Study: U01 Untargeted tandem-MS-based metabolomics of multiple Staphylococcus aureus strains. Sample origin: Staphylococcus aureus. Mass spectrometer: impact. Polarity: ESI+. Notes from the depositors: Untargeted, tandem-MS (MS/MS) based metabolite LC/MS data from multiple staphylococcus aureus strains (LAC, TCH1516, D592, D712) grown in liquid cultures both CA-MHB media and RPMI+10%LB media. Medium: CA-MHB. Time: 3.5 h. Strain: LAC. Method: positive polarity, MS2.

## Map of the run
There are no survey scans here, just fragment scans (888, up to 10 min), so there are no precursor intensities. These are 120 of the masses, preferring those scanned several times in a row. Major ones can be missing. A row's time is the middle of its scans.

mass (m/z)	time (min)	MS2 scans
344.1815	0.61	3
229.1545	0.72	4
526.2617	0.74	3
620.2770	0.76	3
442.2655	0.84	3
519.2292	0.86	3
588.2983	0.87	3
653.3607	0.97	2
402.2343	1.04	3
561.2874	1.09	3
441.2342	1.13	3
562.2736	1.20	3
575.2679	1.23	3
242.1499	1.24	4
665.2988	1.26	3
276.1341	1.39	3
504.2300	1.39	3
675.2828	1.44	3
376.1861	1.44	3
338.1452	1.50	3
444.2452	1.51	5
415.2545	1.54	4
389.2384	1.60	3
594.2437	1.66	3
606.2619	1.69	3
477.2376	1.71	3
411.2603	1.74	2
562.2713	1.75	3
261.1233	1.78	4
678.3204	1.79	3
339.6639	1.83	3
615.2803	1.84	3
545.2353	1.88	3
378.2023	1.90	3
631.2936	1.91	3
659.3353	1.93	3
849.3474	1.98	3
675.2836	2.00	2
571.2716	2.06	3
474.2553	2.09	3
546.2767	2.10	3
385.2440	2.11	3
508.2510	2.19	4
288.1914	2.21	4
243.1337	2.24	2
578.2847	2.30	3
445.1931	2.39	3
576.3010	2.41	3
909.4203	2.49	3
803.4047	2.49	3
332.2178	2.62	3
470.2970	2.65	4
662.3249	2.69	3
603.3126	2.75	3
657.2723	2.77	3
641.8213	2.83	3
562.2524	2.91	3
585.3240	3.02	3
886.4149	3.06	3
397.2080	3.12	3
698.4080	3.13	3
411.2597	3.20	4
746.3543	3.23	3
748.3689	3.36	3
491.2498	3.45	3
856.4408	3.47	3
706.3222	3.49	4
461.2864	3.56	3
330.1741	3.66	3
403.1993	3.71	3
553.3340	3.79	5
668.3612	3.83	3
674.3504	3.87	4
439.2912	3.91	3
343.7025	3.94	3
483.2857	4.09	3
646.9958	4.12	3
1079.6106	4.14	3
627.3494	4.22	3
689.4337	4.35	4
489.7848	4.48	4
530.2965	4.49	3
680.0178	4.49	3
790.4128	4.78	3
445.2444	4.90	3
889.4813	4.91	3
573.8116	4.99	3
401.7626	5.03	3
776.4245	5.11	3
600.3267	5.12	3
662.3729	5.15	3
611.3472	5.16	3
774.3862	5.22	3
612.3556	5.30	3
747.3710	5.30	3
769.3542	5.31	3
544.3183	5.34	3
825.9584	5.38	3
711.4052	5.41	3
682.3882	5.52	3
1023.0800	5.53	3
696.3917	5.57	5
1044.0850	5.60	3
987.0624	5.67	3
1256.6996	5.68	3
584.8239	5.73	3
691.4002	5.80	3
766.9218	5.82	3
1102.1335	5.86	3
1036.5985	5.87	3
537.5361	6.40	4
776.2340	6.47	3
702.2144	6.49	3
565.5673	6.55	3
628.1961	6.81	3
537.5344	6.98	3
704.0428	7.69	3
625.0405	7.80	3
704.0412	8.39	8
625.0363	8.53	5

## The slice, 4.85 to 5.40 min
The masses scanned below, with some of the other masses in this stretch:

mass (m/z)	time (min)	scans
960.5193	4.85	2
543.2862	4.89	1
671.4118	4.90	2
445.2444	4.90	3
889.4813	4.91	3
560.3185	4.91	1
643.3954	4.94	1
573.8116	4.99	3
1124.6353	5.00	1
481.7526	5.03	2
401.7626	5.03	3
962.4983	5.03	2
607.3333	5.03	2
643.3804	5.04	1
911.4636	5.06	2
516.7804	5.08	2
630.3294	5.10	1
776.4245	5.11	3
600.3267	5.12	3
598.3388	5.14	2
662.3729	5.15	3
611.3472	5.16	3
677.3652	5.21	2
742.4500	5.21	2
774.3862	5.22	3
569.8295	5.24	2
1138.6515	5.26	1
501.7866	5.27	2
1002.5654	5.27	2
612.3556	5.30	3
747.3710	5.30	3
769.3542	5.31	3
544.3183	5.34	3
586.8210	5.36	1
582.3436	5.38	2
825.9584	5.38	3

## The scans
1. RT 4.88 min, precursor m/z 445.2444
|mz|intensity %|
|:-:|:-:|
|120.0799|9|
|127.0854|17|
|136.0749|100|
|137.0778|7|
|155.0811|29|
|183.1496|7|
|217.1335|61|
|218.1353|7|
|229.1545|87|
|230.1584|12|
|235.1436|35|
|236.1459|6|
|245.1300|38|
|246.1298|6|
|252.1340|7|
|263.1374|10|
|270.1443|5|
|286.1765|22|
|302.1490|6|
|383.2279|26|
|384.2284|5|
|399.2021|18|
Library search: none. No formula scored well. Losses from the precursor: C2H6O to 399.2021. Small ions: 120.0799 C8H10N+.

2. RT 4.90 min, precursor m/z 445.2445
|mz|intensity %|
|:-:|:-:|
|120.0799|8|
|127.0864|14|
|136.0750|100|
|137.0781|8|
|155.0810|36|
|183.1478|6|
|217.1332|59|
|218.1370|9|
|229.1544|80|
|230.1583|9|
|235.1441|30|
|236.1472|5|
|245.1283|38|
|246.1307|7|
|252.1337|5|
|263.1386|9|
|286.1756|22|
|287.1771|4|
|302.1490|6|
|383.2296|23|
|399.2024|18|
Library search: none. Candidate ion formulas, none certain: C23H33N4O5+, score 0.13. Losses from the precursor: C2H6O to 399.2024. Small ions: 120.0799 C8H10N+.

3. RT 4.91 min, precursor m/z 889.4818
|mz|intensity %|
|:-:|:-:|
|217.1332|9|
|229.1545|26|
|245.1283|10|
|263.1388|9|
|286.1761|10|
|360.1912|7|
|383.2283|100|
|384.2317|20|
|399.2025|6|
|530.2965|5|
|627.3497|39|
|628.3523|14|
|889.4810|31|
[M+H]+ of C46H64N8O10; a weak lead is CCC(C)C(NC(=O)C1CCCN1C(=O)CNC(=O)C1CCCN1C(=O)C(Cc1ccccc1)NC(=O)C1CCCN1C(=O)C(Cc1ccc(O)cc1)NC(=O)C(N)C(C)C)C(=O)O or something close to it. (p = 0.51). Class: Carboxylic acids and derivatives.
Annotated peaks:
- m/z 217.1332 C13H17N2O+
- m/z 229.1545 C11H21N2O3+
- m/z 263.1388 C14H19N2O3+
- m/z 889.4810 C46H65N8O10+ (precursor)
Possible structures for C46H64N8O10 [M+H]+ (probability):
- CCC(C)C(NC(=O)C1CCCN1C(=O)CNC(=O)C1CCCN1C(=O)C(Cc1ccccc1)NC(=O)C1CCCN1C(=O)C(Cc1ccc(O)cc1)NC(=O)C(N)C(C)C)C(=O)O 0.38
- something else 0.62

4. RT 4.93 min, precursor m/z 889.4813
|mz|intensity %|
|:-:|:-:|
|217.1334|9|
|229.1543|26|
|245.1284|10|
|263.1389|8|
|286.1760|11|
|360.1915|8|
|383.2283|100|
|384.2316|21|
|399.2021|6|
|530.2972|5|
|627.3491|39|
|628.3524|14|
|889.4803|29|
[M+H]+ of C46H64N8O10; a weak lead is CCC(C)C(NC(=O)C1CCCN1C(=O)CNC(=O)C1CCCN1C(=O)C(Cc1ccccc1)NC(=O)C1CCCN1C(=O)C(Cc1ccc(O)cc1)NC(=O)C(N)C(C)C)C(=O)O or something close to it. (p = 0.51).
Annotated peaks:
- m/z 217.1334 C13H17N2O+
- m/z 229.1543 C11H21N2O3+
- m/z 263.1389 C14H19N2O3+
- m/z 889.4803 C46H65N8O10+ (precursor)
Possible structures for C46H64N8O10 [M+H]+ (probability):
- CCC(C)C(NC(=O)C1CCCN1C(=O)CNC(=O)C1CCCN1C(=O)C(Cc1ccccc1)NC(=O)C1CCCN1C(=O)C(Cc1ccc(O)cc1)NC(=O)C(N)C(C)C)C(=O)O 0.38
- something else 0.62

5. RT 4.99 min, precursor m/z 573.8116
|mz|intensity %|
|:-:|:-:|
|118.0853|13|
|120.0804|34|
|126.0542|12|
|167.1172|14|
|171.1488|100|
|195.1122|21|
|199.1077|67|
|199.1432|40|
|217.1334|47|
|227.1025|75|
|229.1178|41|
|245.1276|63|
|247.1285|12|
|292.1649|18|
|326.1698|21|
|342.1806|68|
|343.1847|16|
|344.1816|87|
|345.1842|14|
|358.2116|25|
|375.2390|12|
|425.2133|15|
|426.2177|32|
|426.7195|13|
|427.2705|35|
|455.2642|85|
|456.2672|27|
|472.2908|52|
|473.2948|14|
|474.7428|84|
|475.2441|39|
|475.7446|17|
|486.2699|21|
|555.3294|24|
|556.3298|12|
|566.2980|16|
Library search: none. No formula scored well. Small ions: 120.0804 C8H10N+, 118.0853 C5H12NO2+. Commonly read as 120.0804 (phenylalanine immonium), though other structures fit.

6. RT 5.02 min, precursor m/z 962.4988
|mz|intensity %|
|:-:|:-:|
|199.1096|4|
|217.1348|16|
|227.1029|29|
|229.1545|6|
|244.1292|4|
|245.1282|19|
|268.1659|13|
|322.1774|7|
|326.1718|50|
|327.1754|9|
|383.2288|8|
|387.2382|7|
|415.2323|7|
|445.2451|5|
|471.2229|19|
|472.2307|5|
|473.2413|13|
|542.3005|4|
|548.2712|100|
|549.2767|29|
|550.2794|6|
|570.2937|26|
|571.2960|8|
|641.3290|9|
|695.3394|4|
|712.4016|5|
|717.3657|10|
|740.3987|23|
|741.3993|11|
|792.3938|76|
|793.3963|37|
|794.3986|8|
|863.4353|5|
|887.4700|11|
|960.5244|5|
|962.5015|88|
Ion C48H68N9O12+, likely [M+H]+ of C48H67N9O12; structure open. (p = 0.85).
Annotated peaks:
- m/z 229.1545 C11H21N2O3+
- m/z 245.1282 C14H17N2O2+
- m/z 962.5015 C48H68N9O12+ (precursor)
Possible structures for C48H67N9O12 [M+H]+ (probability):
- CC(NC(=O)C(N)C(C)C)C(=O)N1CCCC1C(=O)NC(Cc1ccccc1)C(=O)N1CCCC1C(=O)NC(CCC(=O)O)C(=O)NC(C(=O)NC(Cc1ccccc1)C(=O)NCC(=O)O)C(C)C (in silico) 0.14
- something else 0.86

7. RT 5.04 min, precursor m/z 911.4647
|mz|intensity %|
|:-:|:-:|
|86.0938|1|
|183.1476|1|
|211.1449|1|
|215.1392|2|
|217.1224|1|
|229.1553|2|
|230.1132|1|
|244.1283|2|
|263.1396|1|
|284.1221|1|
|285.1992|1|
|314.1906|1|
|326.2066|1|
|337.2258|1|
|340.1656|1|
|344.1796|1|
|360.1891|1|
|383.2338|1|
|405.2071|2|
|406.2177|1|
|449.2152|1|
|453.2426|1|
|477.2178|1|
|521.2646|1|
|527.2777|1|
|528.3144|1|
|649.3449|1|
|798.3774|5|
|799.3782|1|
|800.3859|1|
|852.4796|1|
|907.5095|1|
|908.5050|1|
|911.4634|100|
Ion C46H64N8NaO10+, likely [M+Na]+ of C46H64N8O10; structure open. Another ion of the same compound would help confirm this. (p = 0.87).
Annotated peaks:
- m/z 183.1476 C10H19N2O+
- m/z 217.1224 C14H17O2+
- m/z 911.4634 C46H64N8NaO10+ (precursor)

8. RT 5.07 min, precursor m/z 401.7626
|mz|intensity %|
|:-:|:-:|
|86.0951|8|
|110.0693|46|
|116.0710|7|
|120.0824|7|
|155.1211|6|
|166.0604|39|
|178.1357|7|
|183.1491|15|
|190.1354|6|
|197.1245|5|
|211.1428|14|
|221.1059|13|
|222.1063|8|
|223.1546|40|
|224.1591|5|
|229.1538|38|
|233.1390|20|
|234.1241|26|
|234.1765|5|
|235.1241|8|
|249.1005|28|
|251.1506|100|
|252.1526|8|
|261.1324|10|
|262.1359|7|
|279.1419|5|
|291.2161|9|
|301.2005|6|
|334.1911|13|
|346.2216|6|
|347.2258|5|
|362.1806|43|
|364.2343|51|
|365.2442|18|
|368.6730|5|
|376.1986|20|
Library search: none. No formula scored well. Small ions: 116.0710 C5H10NO2+, 86.0951 C5H12N+.

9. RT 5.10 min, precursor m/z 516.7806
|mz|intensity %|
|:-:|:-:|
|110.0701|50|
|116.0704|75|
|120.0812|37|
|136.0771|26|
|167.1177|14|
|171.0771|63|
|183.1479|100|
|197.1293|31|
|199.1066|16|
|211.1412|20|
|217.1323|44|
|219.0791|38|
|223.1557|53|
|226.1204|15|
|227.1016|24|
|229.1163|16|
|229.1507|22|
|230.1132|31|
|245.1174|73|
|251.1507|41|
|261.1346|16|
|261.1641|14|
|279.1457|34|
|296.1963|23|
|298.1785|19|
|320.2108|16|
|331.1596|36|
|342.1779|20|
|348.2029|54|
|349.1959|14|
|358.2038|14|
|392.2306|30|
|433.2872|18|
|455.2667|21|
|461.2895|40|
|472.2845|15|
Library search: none. No formula scored well. Small ions: 120.0812 C8H10N+, 116.0704 C5H10NO2+. Commonly read as 120.0812 (phenylalanine immonium), though other structures fit.

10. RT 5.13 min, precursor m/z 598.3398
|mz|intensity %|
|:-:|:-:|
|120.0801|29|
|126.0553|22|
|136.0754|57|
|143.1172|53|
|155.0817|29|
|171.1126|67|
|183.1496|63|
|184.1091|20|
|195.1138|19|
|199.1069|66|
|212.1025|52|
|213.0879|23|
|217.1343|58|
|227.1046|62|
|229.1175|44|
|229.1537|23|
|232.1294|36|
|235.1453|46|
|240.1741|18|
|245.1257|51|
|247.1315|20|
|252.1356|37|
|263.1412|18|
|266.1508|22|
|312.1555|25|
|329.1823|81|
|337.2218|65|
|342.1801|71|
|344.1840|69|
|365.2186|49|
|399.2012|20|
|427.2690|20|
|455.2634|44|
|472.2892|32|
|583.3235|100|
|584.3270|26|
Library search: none. No formula scored well. Small ions: 126.0553 C6H8NO2+, 120.0801 C8H10N+. Commonly read as 120.0801 (phenylalanine immonium), though other structures fit.

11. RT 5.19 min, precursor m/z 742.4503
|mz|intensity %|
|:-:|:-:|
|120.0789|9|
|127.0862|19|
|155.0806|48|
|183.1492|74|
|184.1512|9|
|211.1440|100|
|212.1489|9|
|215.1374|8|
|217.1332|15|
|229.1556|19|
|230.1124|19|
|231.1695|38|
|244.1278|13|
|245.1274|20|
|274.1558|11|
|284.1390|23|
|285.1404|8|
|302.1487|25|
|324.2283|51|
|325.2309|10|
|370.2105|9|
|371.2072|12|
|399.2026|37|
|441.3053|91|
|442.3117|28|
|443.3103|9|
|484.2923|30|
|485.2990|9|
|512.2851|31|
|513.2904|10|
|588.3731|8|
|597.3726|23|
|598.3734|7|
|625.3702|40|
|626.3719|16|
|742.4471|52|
[M+H]+ of C38H59N7O8; a weak lead is CCC(C)C(NC(=O)C(NC(=O)C1CCCN1C(=O)C(Cc1ccccc1)NC(=O)C1CCCN1C(=O)CN)C(C)CC)C(=O)NC(C(=O)O)C(C)C or something close to it. (p = 0.52).
Annotated peaks:
- m/z 120.0789 C8H10N+
- m/z 127.0862 C6H11N2O+
- m/z 155.0806 C7H11N2O2+
- m/z 183.1492 C10H19N2O+
- m/z 211.1440 C11H19N2O2+
- m/z 215.1374 C10H19N2O3+
- m/z 217.1332 C13H17N2O+
- m/z 231.1695 C11H23N2O3+
- m/z 245.1274 C14H17N2O2+
- m/z 284.1390 C16H18N3O2+
- m/z 302.1487 C16H20N3O3+
- m/z 370.2105 C21H28N3O3+
- m/z 512.2851 C27H38N5O5+
- m/z 742.4471 C38H60N7O8+ (precursor)
Possible structures for C38H59N7O8 [M+H]+ (probability):
- CCC(C)C(NC(=O)C(NC(=O)C1CCCN1C(=O)C(Cc1ccccc1)NC(=O)C1CCCN1C(=O)CN)C(C)CC)C(=O)NC(C(=O)O)C(C)C 0.42
- CCC(C)C(NC(=O)C1CCCN1C(=O)C(Cc1ccccc1)NC(=O)C1CCCN1C(=O)CN)C(=O)NC(CC(C)C)C(=O)NC(C(=O)O)C(C)C 0.12
- something else 0.46

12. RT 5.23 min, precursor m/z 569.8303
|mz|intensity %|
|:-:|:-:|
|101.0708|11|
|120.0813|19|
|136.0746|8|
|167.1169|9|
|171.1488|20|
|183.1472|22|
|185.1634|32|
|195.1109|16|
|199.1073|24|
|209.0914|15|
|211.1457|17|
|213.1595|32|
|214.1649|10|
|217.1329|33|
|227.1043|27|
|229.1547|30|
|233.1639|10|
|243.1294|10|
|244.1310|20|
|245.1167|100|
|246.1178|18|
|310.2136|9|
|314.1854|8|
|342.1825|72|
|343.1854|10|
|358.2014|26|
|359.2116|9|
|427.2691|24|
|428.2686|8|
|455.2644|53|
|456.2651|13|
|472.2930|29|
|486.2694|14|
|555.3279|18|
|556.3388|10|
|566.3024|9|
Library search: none. No formula scored well. Small ions: 120.0813 C8H10N+, 101.0708 C4H9N2O+. Commonly read as 120.0813 (phenylalanine immonium), though other structures fit.

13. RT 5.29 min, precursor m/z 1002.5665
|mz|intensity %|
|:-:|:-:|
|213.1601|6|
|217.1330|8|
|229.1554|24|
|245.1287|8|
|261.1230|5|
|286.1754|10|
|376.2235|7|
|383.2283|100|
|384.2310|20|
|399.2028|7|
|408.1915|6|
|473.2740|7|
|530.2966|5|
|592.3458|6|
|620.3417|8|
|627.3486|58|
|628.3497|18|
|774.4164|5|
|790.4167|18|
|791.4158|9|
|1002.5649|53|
Ion C52H76N9O11+, likely [M+H]+ of C52H75N9O11; structure open. (p = 0.88).
Annotated peaks:
- m/z 213.1601 C11H21N2O2+
- m/z 217.1330 C13H17N2O+
- m/z 1002.5649 C52H76N9O11+ (precursor)

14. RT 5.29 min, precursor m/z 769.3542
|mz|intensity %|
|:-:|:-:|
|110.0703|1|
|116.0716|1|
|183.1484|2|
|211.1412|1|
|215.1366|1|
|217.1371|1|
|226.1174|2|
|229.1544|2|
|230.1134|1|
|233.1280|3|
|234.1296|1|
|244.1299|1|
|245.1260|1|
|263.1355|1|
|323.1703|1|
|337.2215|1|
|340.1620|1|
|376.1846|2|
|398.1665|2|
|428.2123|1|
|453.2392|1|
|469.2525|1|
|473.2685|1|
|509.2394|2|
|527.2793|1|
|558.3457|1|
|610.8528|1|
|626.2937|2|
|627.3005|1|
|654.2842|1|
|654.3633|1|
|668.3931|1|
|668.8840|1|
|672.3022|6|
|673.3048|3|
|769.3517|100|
Ion C39H50N6NaO9+, likely [M+Na]+ of C39H50N6O9; structure open. Another ion of the same compound would help confirm this. (p = 0.89).
Annotated peaks:
- m/z 110.0703 C5H8N3+
- m/z 183.1484 C10H19N2O+
- m/z 769.3517 C39H50N6NaO9+ (precursor)

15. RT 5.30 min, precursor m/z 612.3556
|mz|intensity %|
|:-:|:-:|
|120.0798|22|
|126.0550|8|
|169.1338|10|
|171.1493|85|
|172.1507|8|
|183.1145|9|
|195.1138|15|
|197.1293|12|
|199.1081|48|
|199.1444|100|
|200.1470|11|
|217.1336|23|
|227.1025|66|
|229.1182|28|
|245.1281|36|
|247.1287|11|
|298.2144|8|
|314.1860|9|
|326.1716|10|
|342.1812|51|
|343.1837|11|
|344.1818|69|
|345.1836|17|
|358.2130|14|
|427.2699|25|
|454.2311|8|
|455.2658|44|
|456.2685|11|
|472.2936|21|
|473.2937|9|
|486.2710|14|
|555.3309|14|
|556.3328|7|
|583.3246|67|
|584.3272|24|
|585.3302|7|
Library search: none. No formula scored well. Small ions: 171.1493 C9H19N2O+, 169.1338 C9H17N2O+.

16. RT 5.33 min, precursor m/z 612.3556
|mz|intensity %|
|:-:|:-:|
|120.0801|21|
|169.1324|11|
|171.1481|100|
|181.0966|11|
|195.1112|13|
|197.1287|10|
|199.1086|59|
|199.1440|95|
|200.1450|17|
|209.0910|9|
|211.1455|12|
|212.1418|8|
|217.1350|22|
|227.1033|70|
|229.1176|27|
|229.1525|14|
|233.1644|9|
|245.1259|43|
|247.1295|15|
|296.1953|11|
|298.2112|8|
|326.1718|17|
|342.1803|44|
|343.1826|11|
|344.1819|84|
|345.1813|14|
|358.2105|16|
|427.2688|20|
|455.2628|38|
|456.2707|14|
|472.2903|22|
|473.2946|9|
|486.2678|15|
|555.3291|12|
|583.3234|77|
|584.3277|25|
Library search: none. No formula scored well. Small ions: 120.0801 C8H10N+. Commonly read as 120.0801 (phenylalanine immonium), though other structures fit.

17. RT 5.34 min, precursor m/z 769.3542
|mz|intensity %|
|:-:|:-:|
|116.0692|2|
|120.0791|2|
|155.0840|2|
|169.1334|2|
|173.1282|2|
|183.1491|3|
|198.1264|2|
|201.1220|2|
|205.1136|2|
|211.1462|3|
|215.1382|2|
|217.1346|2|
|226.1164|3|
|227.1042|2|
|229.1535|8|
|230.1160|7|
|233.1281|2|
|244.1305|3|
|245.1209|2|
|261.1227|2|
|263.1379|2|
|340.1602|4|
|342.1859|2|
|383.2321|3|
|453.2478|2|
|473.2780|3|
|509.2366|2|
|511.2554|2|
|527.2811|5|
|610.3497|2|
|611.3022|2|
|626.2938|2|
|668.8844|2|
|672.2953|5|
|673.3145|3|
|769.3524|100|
Ion C39H50N6NaO9+, likely [M+Na]+ of C39H50N6O9; structure open. Another ion of the same compound would help confirm this. (p = 0.87).
Annotated peaks:
- m/z 116.0692 C5H10NO2+
- m/z 155.0840 C12H11+
- m/z 169.1334 C9H17N2O+
- m/z 183.1491 C10H19N2O+
- m/z 198.1264 C14H16N+
- m/z 201.1220 C9H17N2O3+
- m/z 769.3524 C39H50N6NaO9+ (precursor)

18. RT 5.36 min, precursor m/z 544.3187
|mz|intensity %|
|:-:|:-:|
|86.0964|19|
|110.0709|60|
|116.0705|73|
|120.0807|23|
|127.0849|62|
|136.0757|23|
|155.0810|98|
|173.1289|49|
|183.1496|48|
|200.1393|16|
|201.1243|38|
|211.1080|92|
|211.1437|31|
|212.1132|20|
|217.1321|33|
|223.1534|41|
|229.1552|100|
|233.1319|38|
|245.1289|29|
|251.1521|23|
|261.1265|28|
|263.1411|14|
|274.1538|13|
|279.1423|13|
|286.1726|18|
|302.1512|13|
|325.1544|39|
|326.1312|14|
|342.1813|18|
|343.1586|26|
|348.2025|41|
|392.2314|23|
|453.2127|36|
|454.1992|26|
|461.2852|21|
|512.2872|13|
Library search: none. No formula scored well. Small ions: 120.0807 C8H10N+, 116.0705 C5H10NO2+, 86.0964 C5H12N+. Commonly read as 120.0807 (phenylalanine immonium), 86.0964 (leucine or isoleucine immonium), though other structures fit.

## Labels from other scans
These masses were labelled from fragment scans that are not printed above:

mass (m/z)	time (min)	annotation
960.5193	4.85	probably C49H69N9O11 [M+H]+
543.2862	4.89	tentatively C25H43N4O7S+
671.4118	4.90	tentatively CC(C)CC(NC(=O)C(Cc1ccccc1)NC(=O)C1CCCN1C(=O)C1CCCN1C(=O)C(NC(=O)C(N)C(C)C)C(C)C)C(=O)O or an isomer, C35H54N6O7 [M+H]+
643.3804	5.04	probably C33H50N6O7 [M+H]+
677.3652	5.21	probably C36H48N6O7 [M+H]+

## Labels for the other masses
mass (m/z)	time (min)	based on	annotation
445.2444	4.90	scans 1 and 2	no label
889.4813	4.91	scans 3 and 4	tentatively CCC(C)C(NC(=O)C1CCCN1C(=O)CNC(=O)C1CCCN1C(=O)C(Cc1ccccc1)NC(=O)C1CCCN1C(=O)C(Cc1ccc(O)cc1)NC(=O)C(N)C(C)C)C(=O)O or an isomer, C46H64N8O10 [M+H]+
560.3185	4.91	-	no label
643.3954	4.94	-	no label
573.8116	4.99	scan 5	no label
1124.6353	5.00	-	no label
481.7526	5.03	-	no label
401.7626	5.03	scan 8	no label
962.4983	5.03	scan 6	probably C48H67N9O12 [M+H]+
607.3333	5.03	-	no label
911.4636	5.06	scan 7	probably C46H64N8O10 [M+Na]+
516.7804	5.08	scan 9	no label
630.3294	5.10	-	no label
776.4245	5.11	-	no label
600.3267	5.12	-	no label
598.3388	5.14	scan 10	no label
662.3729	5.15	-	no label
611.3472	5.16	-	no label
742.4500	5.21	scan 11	tentatively CCC(C)C(NC(=O)C(NC(=O)C1CCCN1C(=O)C(Cc1ccccc1)NC(=O)C1CCCN1C(=O)CN)C(C)CC)C(=O)NC(C(=O)O)C(C)C or an isomer, C38H59N7O8 [M+H]+
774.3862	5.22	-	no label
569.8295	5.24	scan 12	no label
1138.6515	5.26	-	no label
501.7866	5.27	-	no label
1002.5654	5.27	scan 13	probably C52H75N9O11 [M+H]+
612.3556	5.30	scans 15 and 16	no label
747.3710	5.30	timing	probably [M+H]+ of the molecule that gives 769.3542 (C39H50N6O9)
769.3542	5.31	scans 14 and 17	probably C39H50N6O9 [M+Na]+
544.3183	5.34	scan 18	no label
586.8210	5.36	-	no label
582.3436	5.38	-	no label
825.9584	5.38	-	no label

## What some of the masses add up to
- At 5.31 min, 2 masses probably come from one molecule, C39H50N6O9: 769.3542 [M+Na]+ and 747.3710 [M+H]+.